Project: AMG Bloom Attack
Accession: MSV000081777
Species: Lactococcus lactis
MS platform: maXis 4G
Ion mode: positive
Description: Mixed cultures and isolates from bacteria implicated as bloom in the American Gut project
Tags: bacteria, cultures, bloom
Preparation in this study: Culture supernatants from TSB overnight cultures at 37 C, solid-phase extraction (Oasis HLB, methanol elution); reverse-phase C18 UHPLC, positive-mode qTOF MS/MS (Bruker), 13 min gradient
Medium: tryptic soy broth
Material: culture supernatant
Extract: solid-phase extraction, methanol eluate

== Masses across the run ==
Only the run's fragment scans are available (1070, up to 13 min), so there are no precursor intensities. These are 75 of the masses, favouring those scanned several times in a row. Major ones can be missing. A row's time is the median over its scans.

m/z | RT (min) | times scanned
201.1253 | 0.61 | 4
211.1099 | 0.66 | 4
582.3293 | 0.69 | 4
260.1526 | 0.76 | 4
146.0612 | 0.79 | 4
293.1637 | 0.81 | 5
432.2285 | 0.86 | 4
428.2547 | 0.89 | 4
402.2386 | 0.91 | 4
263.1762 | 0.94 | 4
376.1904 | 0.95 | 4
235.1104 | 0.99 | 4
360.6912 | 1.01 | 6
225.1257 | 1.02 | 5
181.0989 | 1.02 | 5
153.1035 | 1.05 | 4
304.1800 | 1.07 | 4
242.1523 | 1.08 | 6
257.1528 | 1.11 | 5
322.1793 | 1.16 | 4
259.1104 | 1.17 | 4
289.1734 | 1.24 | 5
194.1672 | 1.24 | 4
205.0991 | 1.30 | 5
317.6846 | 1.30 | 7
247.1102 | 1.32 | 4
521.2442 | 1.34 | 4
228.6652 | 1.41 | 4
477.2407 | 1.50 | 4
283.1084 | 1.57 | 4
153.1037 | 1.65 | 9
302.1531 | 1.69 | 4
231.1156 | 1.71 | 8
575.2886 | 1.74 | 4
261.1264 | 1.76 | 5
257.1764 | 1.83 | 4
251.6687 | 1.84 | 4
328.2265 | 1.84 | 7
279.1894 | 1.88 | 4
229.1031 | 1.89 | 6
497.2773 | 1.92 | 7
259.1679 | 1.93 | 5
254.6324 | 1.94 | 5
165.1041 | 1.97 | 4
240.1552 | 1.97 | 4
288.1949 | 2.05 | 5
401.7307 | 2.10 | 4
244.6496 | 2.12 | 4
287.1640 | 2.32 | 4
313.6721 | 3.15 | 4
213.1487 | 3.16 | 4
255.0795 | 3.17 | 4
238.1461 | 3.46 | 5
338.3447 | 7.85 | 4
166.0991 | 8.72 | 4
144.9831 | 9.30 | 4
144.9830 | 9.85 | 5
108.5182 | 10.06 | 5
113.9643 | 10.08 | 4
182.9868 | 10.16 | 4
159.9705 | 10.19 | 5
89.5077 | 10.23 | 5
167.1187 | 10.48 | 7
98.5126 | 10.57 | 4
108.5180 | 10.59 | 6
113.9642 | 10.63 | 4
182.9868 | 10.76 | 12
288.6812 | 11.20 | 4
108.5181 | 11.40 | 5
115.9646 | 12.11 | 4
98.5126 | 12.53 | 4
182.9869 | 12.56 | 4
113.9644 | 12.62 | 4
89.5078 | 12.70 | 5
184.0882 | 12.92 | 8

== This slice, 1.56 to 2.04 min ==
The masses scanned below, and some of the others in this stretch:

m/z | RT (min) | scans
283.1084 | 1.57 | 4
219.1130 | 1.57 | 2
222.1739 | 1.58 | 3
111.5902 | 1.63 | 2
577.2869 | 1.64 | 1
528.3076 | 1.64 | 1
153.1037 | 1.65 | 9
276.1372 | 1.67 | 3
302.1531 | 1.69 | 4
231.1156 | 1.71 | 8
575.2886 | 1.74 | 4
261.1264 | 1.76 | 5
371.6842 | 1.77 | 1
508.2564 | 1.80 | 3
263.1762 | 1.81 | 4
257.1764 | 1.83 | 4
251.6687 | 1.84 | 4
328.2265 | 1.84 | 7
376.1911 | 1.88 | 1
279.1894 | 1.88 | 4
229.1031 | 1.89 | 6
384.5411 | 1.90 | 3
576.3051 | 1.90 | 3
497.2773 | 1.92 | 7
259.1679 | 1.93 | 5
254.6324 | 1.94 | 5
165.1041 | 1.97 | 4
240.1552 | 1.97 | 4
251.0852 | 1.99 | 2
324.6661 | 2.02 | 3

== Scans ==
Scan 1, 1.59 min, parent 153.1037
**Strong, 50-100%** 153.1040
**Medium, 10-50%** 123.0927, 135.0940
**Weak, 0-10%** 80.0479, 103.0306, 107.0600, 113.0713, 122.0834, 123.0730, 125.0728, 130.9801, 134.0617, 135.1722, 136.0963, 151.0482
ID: Mass differences fit C2H4 to 125.0728, CH2O to 123.0927. Small ions: 123.0927 C7H11N2+, 113.0713 C5H9N2O+.

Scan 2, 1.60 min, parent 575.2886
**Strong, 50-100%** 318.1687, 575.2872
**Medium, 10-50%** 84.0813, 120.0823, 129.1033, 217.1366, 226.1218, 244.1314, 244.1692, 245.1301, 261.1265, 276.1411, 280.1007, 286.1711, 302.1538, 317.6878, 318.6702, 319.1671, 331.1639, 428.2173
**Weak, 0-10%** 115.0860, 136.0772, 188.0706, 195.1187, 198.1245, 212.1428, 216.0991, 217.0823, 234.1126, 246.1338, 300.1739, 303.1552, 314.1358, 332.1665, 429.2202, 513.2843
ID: Ion C27H39N6O8+, likely [M+H]+ of C27H38N6O8; structure open.
Ranked candidates for C27H38N6O8 [M+H]+: NC(=O)CCC(NC(=O)C1CCCN1C(=O)C1CCCN1C(=O)C(N)Cc1ccccc1)C(=O)NC(CO)C(=O)O 0.48; none of these 0.52
Peak formulas, by exact mass: 84.0813 C5H10N+; 115.0860 C5H11N2O+; 129.1033 C6H13N2O+; 188.0706 C11H10NO2+; 212.1428 C15H18N+; 226.1218 C15H16NO+; 234.1126 C13H16NO3+; 244.1314 C15H18NO2+; 244.1692 C16H22NO+; 261.1265 C19H17O+; 276.1411 C12H22NO6+; 286.1711 C8H24N5O6+; 513.2843 C26H37N6O5+; 575.2872 C27H39N6O8+ (precursor)

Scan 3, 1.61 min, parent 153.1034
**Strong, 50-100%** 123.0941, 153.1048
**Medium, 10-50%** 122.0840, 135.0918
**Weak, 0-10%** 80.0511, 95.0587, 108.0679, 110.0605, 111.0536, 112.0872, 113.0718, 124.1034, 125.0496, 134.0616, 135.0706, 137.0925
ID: Mass differences fit H2O to 135.0918. Small ions: 113.0718 C5H9N2O+.

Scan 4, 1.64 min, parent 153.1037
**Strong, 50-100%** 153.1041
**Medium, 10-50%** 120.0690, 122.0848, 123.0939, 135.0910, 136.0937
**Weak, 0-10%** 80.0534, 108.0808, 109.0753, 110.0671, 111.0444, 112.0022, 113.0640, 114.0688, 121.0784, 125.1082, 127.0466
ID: Mass differences fit CH2O to 123.0939, CH3NO to 108.0808. Small ions: 125.1082 C7H13N2+, 108.0808 C7H10N+.

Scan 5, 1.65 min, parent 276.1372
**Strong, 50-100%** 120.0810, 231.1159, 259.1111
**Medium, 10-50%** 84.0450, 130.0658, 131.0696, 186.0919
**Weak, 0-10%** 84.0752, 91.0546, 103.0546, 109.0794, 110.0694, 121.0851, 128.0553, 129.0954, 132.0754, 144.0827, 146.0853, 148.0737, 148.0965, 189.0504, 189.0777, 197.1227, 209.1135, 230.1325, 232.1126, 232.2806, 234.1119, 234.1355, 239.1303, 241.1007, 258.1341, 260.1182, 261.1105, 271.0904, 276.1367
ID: Likely Cyclo(S-Phe-S-Gln), NC(=O)CCC1NC(=O)C(Cc2ccccc2)NC1=O or a close isomer (C14H17N3O3, [M+H]+).
Peak formulas, by exact mass: 84.0450 C4H6NO+; 91.0546 C7H7+; 110.0694 C5H8N3+; 120.0810 C8H10N+; 130.0658 C9H8N+; 148.0737 C9H10NO+; 186.0919 C12H12NO+; 276.1367 C14H18N3O3+ (precursor)

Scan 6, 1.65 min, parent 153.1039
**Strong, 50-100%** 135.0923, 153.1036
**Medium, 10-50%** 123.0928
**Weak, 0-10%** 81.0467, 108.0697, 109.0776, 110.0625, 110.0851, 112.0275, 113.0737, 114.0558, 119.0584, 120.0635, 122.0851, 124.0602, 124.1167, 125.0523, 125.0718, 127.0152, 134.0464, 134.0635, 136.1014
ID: Ion C8H13N2O+, likely [M+H]+ of C8H12N2O; structure open. This scan alone may not settle the call.
Peak formulas, by exact mass: 119.0584 C7H7N2+; 123.0928 C7H11N2+; 125.0718 C6H9N2O+; 135.0923 C8H11N2+; 153.1036 C8H13N2O+ (precursor)

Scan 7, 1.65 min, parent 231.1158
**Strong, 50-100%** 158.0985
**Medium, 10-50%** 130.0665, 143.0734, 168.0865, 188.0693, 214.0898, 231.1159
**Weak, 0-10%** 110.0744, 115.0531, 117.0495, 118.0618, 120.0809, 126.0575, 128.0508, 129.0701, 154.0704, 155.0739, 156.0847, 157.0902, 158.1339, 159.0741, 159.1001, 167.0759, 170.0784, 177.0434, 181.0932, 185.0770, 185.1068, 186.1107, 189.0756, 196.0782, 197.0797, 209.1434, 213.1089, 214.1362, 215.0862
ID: Candidate ion formulas, none certain: C10H19N2O2S+, score 0.73. If right, neutral C10H18N2O2S, [M+H]+. Assuming C10H19N2O2S+: assigned ions: 215.0862 C9H15N2O2S+, 214.0898 C10H16NO2S+, 158.0985 C8H16NS+, 156.0847 C8H14NS+, 120.0809 C8H10N+. Mass differences fit NH3 to 214.0898.

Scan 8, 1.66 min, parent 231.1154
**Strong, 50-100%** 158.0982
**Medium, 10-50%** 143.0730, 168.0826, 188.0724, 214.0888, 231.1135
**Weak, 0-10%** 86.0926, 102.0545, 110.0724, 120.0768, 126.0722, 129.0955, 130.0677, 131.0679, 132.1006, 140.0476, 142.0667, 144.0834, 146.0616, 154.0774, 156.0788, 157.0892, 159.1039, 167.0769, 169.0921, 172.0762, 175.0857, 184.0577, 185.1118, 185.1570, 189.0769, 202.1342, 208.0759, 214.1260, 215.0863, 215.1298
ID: Ion formula C13H15N2O2+; adduct and structure open. Some main peaks are unassigned, so the spectrum may be mixed.

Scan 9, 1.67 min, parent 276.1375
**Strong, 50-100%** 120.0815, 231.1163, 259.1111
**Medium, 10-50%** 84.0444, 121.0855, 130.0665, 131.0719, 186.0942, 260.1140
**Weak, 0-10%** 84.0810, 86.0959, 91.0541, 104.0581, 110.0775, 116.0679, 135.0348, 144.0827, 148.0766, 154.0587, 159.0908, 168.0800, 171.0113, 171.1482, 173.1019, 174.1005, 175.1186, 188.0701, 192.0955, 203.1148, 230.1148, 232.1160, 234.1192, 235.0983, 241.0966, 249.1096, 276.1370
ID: Likely Cyclo(S-Phe-S-Gln), NC(=O)CCC1NC(=O)C(Cc2ccccc2)NC1=O or a close isomer (C14H17N3O3, [M+H]+). Likely class: Carboxylic acids and derivatives.
Peak formulas, by exact mass: 84.0444 C4H6NO+; 84.0810 C5H10N+; 91.0541 C7H7+; 120.0815 C8H10N+; 130.0665 C9H8N+

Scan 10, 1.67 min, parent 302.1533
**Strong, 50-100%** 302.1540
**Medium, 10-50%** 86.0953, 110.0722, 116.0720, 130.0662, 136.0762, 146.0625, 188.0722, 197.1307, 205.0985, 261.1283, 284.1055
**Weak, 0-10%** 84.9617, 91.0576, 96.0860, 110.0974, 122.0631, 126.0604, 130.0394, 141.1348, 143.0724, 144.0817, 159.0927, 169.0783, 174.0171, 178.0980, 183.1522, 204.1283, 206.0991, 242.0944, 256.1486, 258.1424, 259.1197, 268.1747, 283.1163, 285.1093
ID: Candidate ion formulas, none certain: C13H24N3O3S+, score 0.86. If right, neutral C13H23N3O3S, [M+H]+. Assuming C13H24N3O3S+: assigned ions: 261.1283 C11H21N2O3S+, 256.1486 C12H22N3OS+, 242.0944 C10H16N3O2S+, 188.0722 C8H14NO2S+, 178.0980 C9H12N3O+, 169.0783 C8H13N2S+, 159.0927 C10H11N2+, 146.0625 C6H12NOS+, 144.0817 C10H10N+, 136.0762 C8H10NO+, 130.0662 C9H8N+, 130.0394 C7H4N3+, 122.0631 C4H12NOS+, 116.0720 C5H10NO2+, 110.0974 C7H12N+, 91.0576 C4H11S+, 86.0953 C5H12N+. Mass differences fit CH2O2 to 256.1486.

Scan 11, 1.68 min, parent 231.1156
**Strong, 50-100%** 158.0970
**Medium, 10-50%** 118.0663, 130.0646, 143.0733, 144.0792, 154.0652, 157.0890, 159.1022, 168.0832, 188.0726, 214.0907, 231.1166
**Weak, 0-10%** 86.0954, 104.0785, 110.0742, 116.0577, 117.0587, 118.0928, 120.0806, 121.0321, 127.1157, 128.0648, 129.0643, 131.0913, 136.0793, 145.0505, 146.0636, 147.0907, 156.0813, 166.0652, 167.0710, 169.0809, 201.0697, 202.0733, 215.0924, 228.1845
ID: Tentatively Tetrahydroharman-3-carboxylic acid, CC1NC(C(=O)O)Cc2c1[nH]c1ccccc21 (C13H14N2O2, [M+H]+).
Ranked candidates for C13H14N2O2 [M+H]+: Tetrahydroharman-3-carboxylic acid, CC1NC(C(=O)O)Cc2c1[nH]c1ccccc21 0.57; none of these 0.43
Peak formulas, by exact mass: 118.0663 C8H8N+; 120.0806 C8H10N+; 130.0646 C9H8N+; 154.0652 C11H8N+; 156.0813 C11H10N+; 158.0970 C11H12N+

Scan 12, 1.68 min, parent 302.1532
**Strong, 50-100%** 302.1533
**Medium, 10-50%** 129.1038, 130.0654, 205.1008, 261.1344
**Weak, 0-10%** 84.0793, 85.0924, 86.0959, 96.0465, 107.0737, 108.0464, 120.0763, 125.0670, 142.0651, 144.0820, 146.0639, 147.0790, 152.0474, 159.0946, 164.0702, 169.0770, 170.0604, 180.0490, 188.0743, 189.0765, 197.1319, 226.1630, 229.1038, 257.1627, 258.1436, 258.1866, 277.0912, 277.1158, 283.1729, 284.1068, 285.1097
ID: Small ions: 142.0651 C10H8N+, 130.0654 C9H8N+, 86.0959 C5H12N+, 84.0793 C5H10N+. Commonly read as 130.0654 (indole methylene), 86.0959 (leucine or isoleucine immonium), 84.0793 (lysine or pipecolate immonium), though other structures fit.

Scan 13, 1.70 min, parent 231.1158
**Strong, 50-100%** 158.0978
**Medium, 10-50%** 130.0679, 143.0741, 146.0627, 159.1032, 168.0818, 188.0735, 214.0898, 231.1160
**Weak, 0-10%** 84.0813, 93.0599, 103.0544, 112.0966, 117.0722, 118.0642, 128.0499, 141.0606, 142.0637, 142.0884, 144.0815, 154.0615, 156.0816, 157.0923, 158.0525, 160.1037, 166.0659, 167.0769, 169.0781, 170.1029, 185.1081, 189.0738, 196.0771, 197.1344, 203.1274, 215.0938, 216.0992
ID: Ion formula C13H15N2O2+; adduct and structure open.

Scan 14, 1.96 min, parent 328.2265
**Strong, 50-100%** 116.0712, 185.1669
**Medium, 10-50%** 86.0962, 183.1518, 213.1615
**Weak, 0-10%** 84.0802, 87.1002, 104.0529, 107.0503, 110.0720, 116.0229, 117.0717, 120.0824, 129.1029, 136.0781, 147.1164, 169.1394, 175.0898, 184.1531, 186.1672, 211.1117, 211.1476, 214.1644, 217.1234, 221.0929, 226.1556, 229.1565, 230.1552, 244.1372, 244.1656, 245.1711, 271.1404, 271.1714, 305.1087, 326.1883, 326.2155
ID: Ion formula C16H30N3O4+; adduct and structure open. This scan alone may not settle the call.

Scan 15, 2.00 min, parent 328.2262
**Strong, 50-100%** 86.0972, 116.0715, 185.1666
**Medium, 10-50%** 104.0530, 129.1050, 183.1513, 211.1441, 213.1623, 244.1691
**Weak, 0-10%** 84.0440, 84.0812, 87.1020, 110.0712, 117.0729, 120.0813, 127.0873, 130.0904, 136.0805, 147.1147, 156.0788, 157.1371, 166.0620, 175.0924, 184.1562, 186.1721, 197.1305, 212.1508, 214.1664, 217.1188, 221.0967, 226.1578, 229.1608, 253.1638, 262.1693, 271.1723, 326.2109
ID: Ion formula probably C16H30N3O4+. This scan alone may not settle the call.

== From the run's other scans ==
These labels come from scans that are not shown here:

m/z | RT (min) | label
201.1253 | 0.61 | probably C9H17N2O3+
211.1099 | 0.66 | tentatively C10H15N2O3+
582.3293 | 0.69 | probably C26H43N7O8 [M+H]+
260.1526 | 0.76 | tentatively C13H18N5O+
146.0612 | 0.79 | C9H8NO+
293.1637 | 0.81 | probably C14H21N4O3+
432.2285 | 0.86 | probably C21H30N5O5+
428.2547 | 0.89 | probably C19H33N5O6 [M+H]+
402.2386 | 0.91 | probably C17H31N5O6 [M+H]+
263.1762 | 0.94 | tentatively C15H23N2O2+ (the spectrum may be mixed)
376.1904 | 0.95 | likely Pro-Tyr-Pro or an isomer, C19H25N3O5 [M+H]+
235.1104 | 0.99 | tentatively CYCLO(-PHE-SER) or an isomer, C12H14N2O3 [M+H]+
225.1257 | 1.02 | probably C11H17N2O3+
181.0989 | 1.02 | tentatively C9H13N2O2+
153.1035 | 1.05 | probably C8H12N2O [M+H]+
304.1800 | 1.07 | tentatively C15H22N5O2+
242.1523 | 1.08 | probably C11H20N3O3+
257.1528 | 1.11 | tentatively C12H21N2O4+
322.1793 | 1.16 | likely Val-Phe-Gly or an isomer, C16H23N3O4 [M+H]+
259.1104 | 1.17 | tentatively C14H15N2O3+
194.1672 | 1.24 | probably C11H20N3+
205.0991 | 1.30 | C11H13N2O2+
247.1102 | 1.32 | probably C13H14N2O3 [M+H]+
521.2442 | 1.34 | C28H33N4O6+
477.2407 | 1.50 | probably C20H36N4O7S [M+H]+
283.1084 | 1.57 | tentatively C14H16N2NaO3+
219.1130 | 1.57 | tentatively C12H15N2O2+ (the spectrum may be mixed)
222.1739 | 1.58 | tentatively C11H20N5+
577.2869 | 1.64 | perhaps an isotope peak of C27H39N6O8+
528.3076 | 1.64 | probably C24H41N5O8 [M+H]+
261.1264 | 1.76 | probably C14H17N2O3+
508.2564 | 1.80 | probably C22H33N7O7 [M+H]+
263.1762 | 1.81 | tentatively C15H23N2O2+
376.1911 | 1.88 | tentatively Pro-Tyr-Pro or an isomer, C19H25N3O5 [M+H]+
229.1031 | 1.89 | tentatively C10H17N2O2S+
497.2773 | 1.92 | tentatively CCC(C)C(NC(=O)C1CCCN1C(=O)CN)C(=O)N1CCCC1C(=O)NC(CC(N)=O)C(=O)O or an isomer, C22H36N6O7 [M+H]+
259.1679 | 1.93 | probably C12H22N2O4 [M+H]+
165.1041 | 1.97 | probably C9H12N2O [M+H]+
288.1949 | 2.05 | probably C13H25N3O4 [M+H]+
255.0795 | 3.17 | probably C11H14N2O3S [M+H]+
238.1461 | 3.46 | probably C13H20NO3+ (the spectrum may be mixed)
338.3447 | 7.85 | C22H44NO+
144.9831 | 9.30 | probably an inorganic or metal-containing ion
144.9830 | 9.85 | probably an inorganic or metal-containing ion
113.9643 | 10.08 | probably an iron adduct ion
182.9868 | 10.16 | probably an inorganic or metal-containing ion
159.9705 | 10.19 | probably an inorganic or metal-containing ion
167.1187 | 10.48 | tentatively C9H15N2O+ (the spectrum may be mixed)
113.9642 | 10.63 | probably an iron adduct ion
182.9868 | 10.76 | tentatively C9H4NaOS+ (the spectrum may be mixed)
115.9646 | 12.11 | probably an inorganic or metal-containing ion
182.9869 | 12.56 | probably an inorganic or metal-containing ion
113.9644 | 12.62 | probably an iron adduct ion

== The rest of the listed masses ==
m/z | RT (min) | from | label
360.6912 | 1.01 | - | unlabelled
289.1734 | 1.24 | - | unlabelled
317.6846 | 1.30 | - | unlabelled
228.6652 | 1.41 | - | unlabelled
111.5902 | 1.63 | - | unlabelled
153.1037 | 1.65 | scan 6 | probably C8H12N2O [M+H]+
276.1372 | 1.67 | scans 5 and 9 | likely Cyclo(S-Phe-S-Gln) or an isomer, C14H17N3O3 [M+H]+
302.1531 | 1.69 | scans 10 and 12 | unlabelled
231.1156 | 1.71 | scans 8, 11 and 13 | tentatively Tetrahydroharman-3-carboxylic acid, C13H14N2O2 [M+H]+
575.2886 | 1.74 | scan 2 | probably C27H38N6O8 [M+H]+
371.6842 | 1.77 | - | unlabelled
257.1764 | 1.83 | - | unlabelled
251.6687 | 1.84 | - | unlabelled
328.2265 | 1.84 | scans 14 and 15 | probably C16H30N3O4+
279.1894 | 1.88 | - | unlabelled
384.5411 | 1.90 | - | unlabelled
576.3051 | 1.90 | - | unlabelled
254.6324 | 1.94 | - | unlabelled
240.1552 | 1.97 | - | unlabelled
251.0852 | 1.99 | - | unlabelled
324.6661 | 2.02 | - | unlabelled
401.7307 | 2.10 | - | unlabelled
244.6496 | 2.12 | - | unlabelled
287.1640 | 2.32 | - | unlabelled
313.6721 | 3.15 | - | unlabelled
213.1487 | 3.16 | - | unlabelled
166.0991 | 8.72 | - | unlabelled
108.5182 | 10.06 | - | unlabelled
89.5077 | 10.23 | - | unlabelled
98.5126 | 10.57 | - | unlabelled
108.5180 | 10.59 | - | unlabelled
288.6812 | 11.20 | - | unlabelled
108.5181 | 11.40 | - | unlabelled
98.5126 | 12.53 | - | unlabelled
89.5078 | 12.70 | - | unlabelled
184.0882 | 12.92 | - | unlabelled